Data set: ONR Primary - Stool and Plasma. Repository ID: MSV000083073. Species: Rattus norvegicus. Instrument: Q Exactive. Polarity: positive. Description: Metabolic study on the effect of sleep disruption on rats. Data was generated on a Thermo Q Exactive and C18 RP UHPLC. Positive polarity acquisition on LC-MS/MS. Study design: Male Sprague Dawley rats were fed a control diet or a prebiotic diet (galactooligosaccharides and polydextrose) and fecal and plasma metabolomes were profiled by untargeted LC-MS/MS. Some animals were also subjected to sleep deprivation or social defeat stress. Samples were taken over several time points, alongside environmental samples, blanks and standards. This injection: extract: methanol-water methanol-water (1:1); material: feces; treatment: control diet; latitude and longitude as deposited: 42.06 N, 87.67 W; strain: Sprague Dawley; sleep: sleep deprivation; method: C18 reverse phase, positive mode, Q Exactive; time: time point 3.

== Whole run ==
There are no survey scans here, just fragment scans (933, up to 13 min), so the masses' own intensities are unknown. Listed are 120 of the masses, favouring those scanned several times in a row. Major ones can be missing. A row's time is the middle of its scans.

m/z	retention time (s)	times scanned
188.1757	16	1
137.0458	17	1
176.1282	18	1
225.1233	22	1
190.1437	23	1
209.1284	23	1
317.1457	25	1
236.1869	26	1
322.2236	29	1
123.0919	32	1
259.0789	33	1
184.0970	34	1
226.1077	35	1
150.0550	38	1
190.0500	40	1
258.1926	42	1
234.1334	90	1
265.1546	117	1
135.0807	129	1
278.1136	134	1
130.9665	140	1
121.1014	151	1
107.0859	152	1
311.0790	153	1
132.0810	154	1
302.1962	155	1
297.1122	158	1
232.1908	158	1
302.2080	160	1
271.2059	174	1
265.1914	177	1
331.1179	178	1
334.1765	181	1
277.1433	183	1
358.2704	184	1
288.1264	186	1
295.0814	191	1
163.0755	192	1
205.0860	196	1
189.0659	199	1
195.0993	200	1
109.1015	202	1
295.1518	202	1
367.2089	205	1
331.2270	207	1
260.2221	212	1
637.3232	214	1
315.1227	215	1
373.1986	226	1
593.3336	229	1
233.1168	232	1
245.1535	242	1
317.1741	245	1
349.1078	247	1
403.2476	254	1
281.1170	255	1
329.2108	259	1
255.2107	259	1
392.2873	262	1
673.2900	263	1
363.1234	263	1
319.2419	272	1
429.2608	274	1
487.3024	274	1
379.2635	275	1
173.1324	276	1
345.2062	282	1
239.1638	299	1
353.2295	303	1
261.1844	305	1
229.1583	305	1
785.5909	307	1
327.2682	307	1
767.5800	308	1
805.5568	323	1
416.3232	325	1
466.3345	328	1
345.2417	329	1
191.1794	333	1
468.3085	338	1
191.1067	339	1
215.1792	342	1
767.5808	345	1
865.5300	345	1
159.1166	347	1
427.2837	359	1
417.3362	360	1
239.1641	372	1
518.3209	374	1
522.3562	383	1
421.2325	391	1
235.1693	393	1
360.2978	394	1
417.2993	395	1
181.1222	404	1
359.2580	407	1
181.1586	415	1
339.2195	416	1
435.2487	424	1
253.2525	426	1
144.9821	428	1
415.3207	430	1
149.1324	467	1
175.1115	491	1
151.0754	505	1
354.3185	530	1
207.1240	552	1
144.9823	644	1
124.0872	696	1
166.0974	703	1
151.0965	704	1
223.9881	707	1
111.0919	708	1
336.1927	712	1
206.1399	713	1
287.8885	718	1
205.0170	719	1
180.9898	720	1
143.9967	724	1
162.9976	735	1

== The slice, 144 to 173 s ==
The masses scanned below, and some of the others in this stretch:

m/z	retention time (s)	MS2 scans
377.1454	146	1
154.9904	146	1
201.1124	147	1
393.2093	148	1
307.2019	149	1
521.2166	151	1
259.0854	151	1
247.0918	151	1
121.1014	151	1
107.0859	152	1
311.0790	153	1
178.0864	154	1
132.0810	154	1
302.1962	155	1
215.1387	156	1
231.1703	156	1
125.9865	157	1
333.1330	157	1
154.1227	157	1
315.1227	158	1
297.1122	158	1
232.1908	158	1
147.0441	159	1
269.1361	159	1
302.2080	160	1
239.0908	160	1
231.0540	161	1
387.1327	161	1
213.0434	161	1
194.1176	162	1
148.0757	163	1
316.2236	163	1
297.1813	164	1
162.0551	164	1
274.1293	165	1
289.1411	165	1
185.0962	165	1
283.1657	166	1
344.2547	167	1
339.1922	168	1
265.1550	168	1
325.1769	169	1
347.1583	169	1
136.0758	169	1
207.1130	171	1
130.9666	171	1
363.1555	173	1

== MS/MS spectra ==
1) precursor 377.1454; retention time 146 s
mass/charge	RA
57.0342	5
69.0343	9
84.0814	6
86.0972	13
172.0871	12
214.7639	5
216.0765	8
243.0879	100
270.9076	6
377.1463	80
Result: [M+H]+ of C17H20N4O6, probably Riboflavin, Cc1cc2nc3c(=O)[nH]c(=O)nc-3n(CC(O)C(O)C(O)CO)c2cc1C. Likely class: Pteridines and derivatives.
Peak assignments: m/z 377.1463 C17H21N4O6+ precursor; m/z 216.0765 C11H10N3O2+; m/z 172.0871 C10H10N3+; m/z 86.0972 C5H12N+; m/z 84.0814 C5H10N+; m/z 69.0343 C4H5O+; m/z 57.0342 C3H5O+
Possible structures for C17H20N4O6 [M+H]+ (probability): Riboflavin, Cc1cc2nc3c(=O)[nH]c(=O)nc-3n(CC(O)C(O)C(O)CO)c2cc1C, p=86%; other, p=14%

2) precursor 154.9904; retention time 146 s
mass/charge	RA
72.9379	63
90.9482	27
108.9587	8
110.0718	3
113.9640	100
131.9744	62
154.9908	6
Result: Likely inorganic or metal-containing ion.

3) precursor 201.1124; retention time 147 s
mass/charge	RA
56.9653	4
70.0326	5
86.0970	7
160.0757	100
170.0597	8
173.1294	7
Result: Tentative composition C10H17O4+. Another ion of the same compound would help confirm this. Some main peaks are unassigned, so the spectrum may be mixed.

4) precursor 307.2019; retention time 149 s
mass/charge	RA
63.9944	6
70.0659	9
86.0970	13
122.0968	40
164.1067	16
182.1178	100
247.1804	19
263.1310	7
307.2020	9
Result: Tentative composition C17H27N2O3+.
Peak assignments: m/z 307.2020 C17H27N2O3+ precursor; m/z 247.1804 C15H23N2O+; m/z 182.1178 C10H16NO2+; m/z 164.1067 C10H14NO+; m/z 122.0968 C8H12N+; m/z 86.0970 C5H12N+; m/z 70.0659 C4H8N+

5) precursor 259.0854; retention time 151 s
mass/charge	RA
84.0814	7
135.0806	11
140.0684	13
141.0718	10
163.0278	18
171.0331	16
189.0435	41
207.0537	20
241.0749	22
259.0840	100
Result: Neutral losses: H2O to 241.0749. By mass alone: 135.0806 C9H11O+, 84.0814 C5H10N+. Often a marker: 84.0814 (lysine or pipecolate immonium); isomers are possible. Formula: undetermined. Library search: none.

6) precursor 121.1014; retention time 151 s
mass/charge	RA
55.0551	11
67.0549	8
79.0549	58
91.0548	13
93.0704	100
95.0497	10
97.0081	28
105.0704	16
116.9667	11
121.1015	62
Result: The ion is C9H13+.
Peak assignments: m/z 121.1015 C9H13+ precursor; m/z 105.0704 C8H9+; m/z 93.0704 C7H9+; m/z 91.0548 C7H7+; m/z 79.0549 C6H7+; m/z 67.0549 C5H7+; m/z 55.0551 C4H7+

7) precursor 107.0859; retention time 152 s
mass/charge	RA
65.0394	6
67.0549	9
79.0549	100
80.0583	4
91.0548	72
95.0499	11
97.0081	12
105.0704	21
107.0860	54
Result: The ion is C8H11+.
Peak assignments: m/z 107.0860 C8H11+ precursor; m/z 91.0548 C7H7+; m/z 79.0549 C6H7+; m/z 67.0549 C5H7+; m/z 65.0394 C5H5+
Possible structures for C8H12O [M+H-H2O]+ (probability): 2,5-dimethylcyclohexa-2,4-dien-1-ol, CC1=CC=C(C)C(O)C1, p=7%; 1,5-dimethylcyclohexa-2,4-dien-1-ol, CC1=CC=CC(C)(O)C1, p=6%; 1,4-dimethylcyclohexa-2,4-dien-1-ol, CC1=CCC(C)(O)C=C1, p=5%; other, p=82%

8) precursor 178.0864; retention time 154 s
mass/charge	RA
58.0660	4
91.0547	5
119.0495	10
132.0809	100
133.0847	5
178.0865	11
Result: Likely formula C10H11NO2 ([M+H]+, ion C10H12NO2+).
Peak assignments: m/z 178.0865 C10H12NO2+ precursor; m/z 132.0809 C9H10N+; m/z 119.0495 C8H7O+; m/z 91.0547 C7H7+
Possible structures for C10H11NO2 [M+H]+ (probability): 1,2,3,4-Tetrahydroisoquinoline-3-carboxylic acid, O=C(O)C1Cc2ccccc2CN1, p=12%; O=C(O)C1NCCc2ccccc21, p=3%; other, p=85%

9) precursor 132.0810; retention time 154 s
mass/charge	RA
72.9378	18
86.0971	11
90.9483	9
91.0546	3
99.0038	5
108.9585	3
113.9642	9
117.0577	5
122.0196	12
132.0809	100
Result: Tentative composition C9H10N+.

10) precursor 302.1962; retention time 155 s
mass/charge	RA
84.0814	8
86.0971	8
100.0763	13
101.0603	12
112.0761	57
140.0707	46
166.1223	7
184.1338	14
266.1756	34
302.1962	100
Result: Likely formula C15H27NO5 ([M+H]+, ion C15H28NO5+).
Peak assignments: m/z 302.1962 C15H28NO5+ precursor; m/z 266.1756 C15H24NO3+; m/z 184.1338 C10H18NO2+; m/z 166.1223 C10H16NO+; m/z 140.0707 C7H10NO2+; m/z 112.0761 C6H10NO+; m/z 101.0603 C5H9O2+; m/z 100.0763 C5H10NO+; m/z 86.0971 C5H12N+; m/z 84.0814 C5H10N+

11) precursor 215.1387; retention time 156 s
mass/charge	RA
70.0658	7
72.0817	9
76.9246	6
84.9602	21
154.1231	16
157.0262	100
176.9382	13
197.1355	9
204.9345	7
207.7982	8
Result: The ion is C10H19N2O3+. This scan alone may not settle the call. Some main peaks are unassigned, so the spectrum may be mixed.

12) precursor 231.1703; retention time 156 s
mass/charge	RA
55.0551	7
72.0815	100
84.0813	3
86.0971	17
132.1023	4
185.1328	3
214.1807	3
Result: Likely formula C11H22N2O3 ([M+H]+, ion C11H23N2O3+). Likely class: Carboxylic acids and derivatives.
Peak assignments: m/z 132.1023 C6H14NO2+; m/z 86.0971 C5H12N+; m/z 72.0815 C4H10N+; m/z 55.0551 C4H7+
Possible structures for C11H22N2O3 [M+H]+ (probability): Valylleucine, CC(C)CC(NC(=O)C(N)C(C)C)C(=O)O, p=8%; ValylIsoleucine, CCC(C)C(NC(=O)C(N)C(C)C)C(=O)O, p=5%; other, p=87%

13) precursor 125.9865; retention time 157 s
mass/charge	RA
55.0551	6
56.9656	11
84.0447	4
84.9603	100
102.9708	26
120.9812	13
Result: Probably not a sample metabolite as such: calcium adduct ion, CaC3H4NO2+.

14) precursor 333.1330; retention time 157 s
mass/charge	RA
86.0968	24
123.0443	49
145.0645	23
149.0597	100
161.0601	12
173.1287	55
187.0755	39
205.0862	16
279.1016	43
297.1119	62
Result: Neutral losses: 2 H2O to 297.1119, 3 H2O to 279.1016, C6H10O4 to 187.0755. By mass alone: 173.1287 C8H17N2O2+, 123.0443 C7H7O2+, 86.0968 C5H12N+. Often a marker: 86.0968 (leucine or isoleucine immonium); isomers are possible. Formula: undetermined. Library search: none.

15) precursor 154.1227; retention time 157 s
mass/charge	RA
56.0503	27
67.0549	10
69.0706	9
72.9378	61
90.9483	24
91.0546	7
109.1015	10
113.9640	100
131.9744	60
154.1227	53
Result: The ion is C9H16NO+. Some main peaks are unassigned, so the spectrum may be mixed.

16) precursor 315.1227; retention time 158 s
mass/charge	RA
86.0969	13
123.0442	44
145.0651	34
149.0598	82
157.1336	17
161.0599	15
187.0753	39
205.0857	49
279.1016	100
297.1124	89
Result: Level 4: C18H18O5 | [M+H]+.
Peak assignments: m/z 297.1124 C18H17O4+; m/z 279.1016 C18H15O3+; m/z 205.0857 C12H13O3+; m/z 187.0753 C12H11O2+; m/z 161.0599 C10H9O2+; m/z 149.0598 C9H9O2+; m/z 145.0651 C10H9O+; m/z 123.0442 C7H7O2+

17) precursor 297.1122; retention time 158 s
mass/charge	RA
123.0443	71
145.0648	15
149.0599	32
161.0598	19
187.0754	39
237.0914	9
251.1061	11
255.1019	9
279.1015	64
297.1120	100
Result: Elutes with scan 16, and the two masses fit one molecule, C18H18O5, as [M+H]+ there and [M+H-H2O]+ here. The ion is then C18H17O4+.
Peak assignments: m/z 297.1120 C18H17O4+ precursor; m/z 279.1015 C18H15O3+; m/z 255.1019 C16H15O3+; m/z 237.0914 C16H13O2+; m/z 187.0754 C12H11O2+; m/z 161.0598 C10H9O2+; m/z 149.0599 C9H9O2+; m/z 145.0648 C10H9O+; m/z 123.0443 C7H7O2+

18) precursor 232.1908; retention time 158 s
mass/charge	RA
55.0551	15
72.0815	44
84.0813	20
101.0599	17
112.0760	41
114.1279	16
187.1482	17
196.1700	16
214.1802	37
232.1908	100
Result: Likely formula C12H25NO3 ([M+H]+, ion C12H26NO3+).
Peak assignments: m/z 232.1908 C12H26NO3+ precursor; m/z 214.1802 C12H24NO2+; m/z 196.1700 C12H22NO+; m/z 114.1279 C7H16N+; m/z 112.0760 C6H10NO+; m/z 101.0599 C5H9O2+; m/z 84.0813 C5H10N+; m/z 72.0815 C4H10N+; m/z 55.0551 C4H7+

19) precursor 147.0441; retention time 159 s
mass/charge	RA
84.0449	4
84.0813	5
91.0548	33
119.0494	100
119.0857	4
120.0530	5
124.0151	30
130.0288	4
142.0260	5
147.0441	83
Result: The ion is C9H7O2+.
Peak assignments: m/z 147.0441 C9H7O2+ precursor; m/z 119.0494 C8H7O+; m/z 91.0548 C7H7+

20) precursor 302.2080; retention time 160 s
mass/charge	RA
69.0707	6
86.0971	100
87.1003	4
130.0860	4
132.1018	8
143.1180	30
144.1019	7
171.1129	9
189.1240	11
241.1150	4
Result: Likely formula C14H27N3O4 ([M+H]+, ion C14H28N3O4+).
Peak assignments: m/z 189.1240 C8H17N2O3+; m/z 171.1129 C8H15N2O2+; m/z 144.1019 C7H14NO2+; m/z 143.1180 C7H15N2O+; m/z 132.1018 C6H14NO2+; m/z 130.0860 C6H12NO2+; m/z 86.0971 C5H12N+; m/z 69.0707 C5H9+
Possible structures for C14H27N3O4 [M+H]+ (probability): Gly-Ile-Ile, CCC(C)C(NC(=O)C(NC(=O)CN)C(C)CC)C(=O)O, p=17%; Gly-Leu-Ile, CCC(C)C(NC(=O)C(CC(C)C)NC(=O)CN)C(=O)O, p=5%; Gly-Ile-Leu, CCC(C)C(NC(=O)CN)C(=O)NC(CC(C)C)C(=O)O, p=4%; other, p=74%

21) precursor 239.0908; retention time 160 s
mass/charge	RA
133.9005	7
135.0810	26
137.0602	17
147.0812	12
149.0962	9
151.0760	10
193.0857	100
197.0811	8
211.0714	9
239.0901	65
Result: Neutral losses: CH2O2 to 193.0857. By mass alone: 151.0760 C9H11O2+, 149.0962 C10H13O+, 137.0602 C8H9O2+, 135.0810 C9H11O+. Formula: undetermined. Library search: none.

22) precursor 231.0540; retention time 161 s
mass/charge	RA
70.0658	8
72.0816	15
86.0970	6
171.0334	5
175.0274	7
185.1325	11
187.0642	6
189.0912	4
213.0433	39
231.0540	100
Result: Likely metal adduct ion. This scan alone may not settle the call.

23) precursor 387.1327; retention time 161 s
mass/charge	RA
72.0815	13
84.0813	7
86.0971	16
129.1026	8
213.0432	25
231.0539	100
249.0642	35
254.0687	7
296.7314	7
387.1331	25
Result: By mass alone: 129.1026 C6H13N2O+, 86.0971 C5H12N+, 84.0813 C5H10N+, 72.0815 C4H10N+. Often a marker: 86.0971 (leucine or isoleucine immonium); isomers are possible. Formula: undetermined. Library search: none.

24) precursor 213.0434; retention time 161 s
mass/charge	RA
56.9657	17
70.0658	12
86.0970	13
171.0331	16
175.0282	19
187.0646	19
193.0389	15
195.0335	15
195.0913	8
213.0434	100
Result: Probably not a sample metabolite as such: calcium adduct ion, CaC8H13O4+. This scan alone may not settle the call.

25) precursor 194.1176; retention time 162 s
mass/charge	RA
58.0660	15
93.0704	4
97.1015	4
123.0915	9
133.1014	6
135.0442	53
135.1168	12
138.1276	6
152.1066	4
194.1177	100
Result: The ion is C11H16NO2+.
Peak assignments: m/z 194.1177 C11H16NO2+ precursor; m/z 152.1066 C9H14NO+; m/z 138.1276 C9H16N+; m/z 135.1168 C10H15+; m/z 135.0442 C8H7O2+; m/z 133.1014 C10H13+; m/z 97.1015 C7H13+; m/z 93.0704 C7H9+; m/z 58.0660 C3H8N+

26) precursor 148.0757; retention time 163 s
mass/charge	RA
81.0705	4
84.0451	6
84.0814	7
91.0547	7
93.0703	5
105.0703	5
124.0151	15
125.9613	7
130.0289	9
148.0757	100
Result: Tentative composition C9H10NO+.

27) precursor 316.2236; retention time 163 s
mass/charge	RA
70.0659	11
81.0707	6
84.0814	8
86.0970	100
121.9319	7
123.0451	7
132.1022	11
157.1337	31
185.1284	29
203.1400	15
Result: Likely formula C15H29N3O4 ([M+H]+, ion C15H30N3O4+).
Peak assignments: m/z 203.1400 C9H19N2O3+; m/z 185.1284 C9H17N2O2+; m/z 157.1337 C8H17N2O+; m/z 132.1022 C6H14NO2+; m/z 123.0451 C7H7O2+; m/z 86.0970 C5H12N+; m/z 84.0814 C5H10N+; m/z 81.0707 C6H9+; m/z 70.0659 C4H8N+
Possible structures for C15H29N3O4 [M+H]+ (probability): Leu-Ala-Leu, CC(C)CC(N)C(=O)NC(C)C(=O)NC(CC(C)C)C(=O)O, p=13%; other, p=87%

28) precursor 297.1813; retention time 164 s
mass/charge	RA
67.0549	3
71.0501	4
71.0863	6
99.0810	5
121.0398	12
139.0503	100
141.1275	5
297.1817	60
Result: Formula candidates: C15H25N2O4+ 0.50. Top candidate: [M+H]+ of C15H24N2O4. Assuming C15H25N2O4+: fragments: 141.1275 C9H17O+, 139.0503 C6H7N2O2+, 121.0398 C6H5N2O+, 99.0810 C6H11O+, 71.0863 C5H11+, 71.0501 C4H7O+. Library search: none.

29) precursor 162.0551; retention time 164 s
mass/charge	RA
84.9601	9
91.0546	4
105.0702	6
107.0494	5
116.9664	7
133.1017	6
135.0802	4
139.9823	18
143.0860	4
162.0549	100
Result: Tentative composition C9H8NO2+. This scan alone may not settle the call.

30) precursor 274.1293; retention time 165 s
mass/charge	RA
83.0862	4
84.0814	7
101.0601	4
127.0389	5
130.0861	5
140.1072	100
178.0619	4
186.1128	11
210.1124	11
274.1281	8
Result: Formula candidates: C12H20NO6+ 0.65; C13H24NOS2+ 0.30. Top candidate: [M+H]+ of C12H19NO6. Assuming C12H20NO6+: assigned product ions: 210.1124 C11H16NO3+, 186.1128 C9H16NO3+, 140.1072 C8H14NO+, 130.0861 C6H12NO2+, 127.0389 C6H7O3+, 101.0601 C5H9O2+, 84.0814 C5H10N+, 83.0862 C6H11+. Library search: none.

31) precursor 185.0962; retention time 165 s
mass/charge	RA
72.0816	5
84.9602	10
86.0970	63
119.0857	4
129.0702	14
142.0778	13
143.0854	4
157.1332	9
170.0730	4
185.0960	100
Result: By mass alone: 129.0702 C10H9+, 119.0857 C9H11+. Formula: undetermined. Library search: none.

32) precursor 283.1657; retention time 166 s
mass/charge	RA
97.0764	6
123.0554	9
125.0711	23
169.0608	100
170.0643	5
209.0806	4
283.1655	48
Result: By mass alone: 169.0608 C7H9N2O3+, 125.0711 C6H9N2O+, 123.0554 C6H7N2O+, 97.0764 C5H9N2+. Formula candidates: C14H23N2O4+ 0.42. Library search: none.

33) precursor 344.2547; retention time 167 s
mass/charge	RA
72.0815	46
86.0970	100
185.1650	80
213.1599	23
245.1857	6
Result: Likely formula C17H33N3O4 ([M+H]+, ion C17H34N3O4+). Likely class: Polypeptides.
Peak assignments: m/z 213.1599 C11H21N2O2+; m/z 185.1650 C10H21N2O+; m/z 86.0970 C5H12N+; m/z 72.0815 C4H10N+
Possible structures for C17H33N3O4 [M+H]+ (probability): Val-Ile-Ile, CCC(C)C(NC(=O)C(NC(=O)C(N)C(C)C)C(C)CC)C(=O)O, p=6%; Val-Ile-Leu, CCC(C)C(NC(=O)C(N)C(C)C)C(=O)NC(CC(C)C)C(=O)O, p=4%; Val-Leu-Ile, CCC(C)C(NC(=O)C(CC(C)C)NC(=O)C(N)C(C)C)C(=O)O, p=3%; other, p=87%

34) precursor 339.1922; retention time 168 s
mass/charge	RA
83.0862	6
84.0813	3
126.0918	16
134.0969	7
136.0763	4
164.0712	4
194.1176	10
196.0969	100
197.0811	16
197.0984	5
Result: By mass alone: 134.0969 C9H12N+, 126.0918 C7H12NO+, 83.0862 C6H11+. Formula candidates: C17H27N2O5+ 0.16. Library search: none.

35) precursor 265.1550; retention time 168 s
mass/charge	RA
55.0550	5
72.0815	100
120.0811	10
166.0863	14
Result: [M+H]+ of C14H20N2O3; probably Valylphenylalanine, CC(C)C(N)C(=O)NC(Cc1ccccc1)C(=O)O or a near isomer. Likely class: Carboxylic acids and derivatives.
Peak assignments: m/z 166.0863 C9H12NO2+; m/z 120.0811 C8H10N+; m/z 72.0815 C4H10N+; m/z 55.0550 C4H7+
Possible structures for C14H20N2O3 [M+H]+ (probability): Valylphenylalanine, CC(C)C(N)C(=O)NC(Cc1ccccc1)C(=O)O, p=41%; other, p=59%

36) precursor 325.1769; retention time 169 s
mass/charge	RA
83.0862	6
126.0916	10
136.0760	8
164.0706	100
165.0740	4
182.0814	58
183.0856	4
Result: By mass alone: 136.0760 C8H10NO+, 126.0916 C7H12NO+, 83.0862 C6H11+. Formula: undetermined. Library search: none.

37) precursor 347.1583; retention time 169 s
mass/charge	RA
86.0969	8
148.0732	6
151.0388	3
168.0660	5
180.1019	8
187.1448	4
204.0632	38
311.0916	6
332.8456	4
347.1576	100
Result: By mass alone: 168.0660 C8H10NO3+, 86.0969 C5H12N+. Often a marker: 86.0969 (leucine or isoleucine immonium); isomers are possible. Formula: undetermined. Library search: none.

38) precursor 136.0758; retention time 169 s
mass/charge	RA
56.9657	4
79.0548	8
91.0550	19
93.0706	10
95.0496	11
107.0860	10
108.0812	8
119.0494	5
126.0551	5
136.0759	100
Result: The ion is C8H10NO+.
Peak assignments: m/z 136.0759 C8H10NO+ precursor; m/z 119.0494 C8H7O+; m/z 108.0812 C7H10N+; m/z 95.0496 C6H7O+; m/z 93.0706 C7H9+; m/z 91.0550 C7H7+; m/z 79.0548 C6H7+

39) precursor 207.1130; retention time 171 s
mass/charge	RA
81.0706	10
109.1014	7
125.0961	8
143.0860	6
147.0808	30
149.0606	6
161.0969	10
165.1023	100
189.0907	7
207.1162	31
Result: Likely formula C11H14N2O2 ([M+H]+, ion C11H15N2O2+).
Peak assignments: m/z 165.1023 C9H13N2O+; m/z 149.0606 C9H9O2+; m/z 147.0808 C10H11O+; m/z 125.0961 C8H13O+; m/z 109.1014 C8H13+; m/z 81.0706 C6H9+

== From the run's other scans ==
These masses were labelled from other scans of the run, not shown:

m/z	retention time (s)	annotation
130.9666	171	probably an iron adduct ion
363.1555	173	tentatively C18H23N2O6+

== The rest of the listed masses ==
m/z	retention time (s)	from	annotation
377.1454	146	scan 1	likely Riboflavin, C17H20N4O6 [M+H]+
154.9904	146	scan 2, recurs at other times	probably an inorganic or metal-containing ion (perhaps background, or a peak's tail)
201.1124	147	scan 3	tentatively C10H17O4+ (the spectrum may be mixed)
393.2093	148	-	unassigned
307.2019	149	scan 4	tentatively C17H27N2O3+
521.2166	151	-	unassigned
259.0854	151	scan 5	unassigned
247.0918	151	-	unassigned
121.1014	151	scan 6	C9H13+
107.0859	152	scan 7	C8H11+
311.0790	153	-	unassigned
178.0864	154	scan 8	probably C10H11NO2 [M+H]+
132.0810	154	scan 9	tentatively C9H10N+
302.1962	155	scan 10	probably C15H27NO5 [M+H]+
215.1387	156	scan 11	probably C10H19N2O3+ (the spectrum may be mixed)
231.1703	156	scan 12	probably C11H22N2O3 [M+H]+
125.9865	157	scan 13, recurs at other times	probably a calcium adduct ion (perhaps background, or a peak's tail)
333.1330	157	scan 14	unassigned
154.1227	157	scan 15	probably C9H16NO+ (the spectrum may be mixed)
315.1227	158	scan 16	probably C18H18O5 [M+H]+
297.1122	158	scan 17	C18H17O4+
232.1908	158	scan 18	probably C12H25NO3 [M+H]+
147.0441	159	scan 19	C9H7O2+
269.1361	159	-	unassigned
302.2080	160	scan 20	probably C14H27N3O4 [M+H]+
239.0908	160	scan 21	unassigned
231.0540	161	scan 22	probably a metal adduct ion
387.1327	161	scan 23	unassigned
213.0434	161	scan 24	probably a calcium adduct ion
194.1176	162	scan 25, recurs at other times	C11H16NO2+ (perhaps background, or a peak's tail)
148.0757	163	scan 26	tentatively C9H10NO+
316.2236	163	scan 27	probably C15H29N3O4 [M+H]+
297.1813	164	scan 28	unassigned
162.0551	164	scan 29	tentatively C9H8NO2+
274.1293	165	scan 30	unassigned
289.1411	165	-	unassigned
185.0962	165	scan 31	unassigned
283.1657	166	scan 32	unassigned
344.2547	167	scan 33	probably C17H33N3O4 [M+H]+
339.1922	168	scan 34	unassigned
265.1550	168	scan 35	likely Valylphenylalanine or an isomer, C14H20N2O3 [M+H]+
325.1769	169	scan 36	unassigned
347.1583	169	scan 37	unassigned
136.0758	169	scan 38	C8H10NO+
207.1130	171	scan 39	probably C11H14N2O2 [M+H]+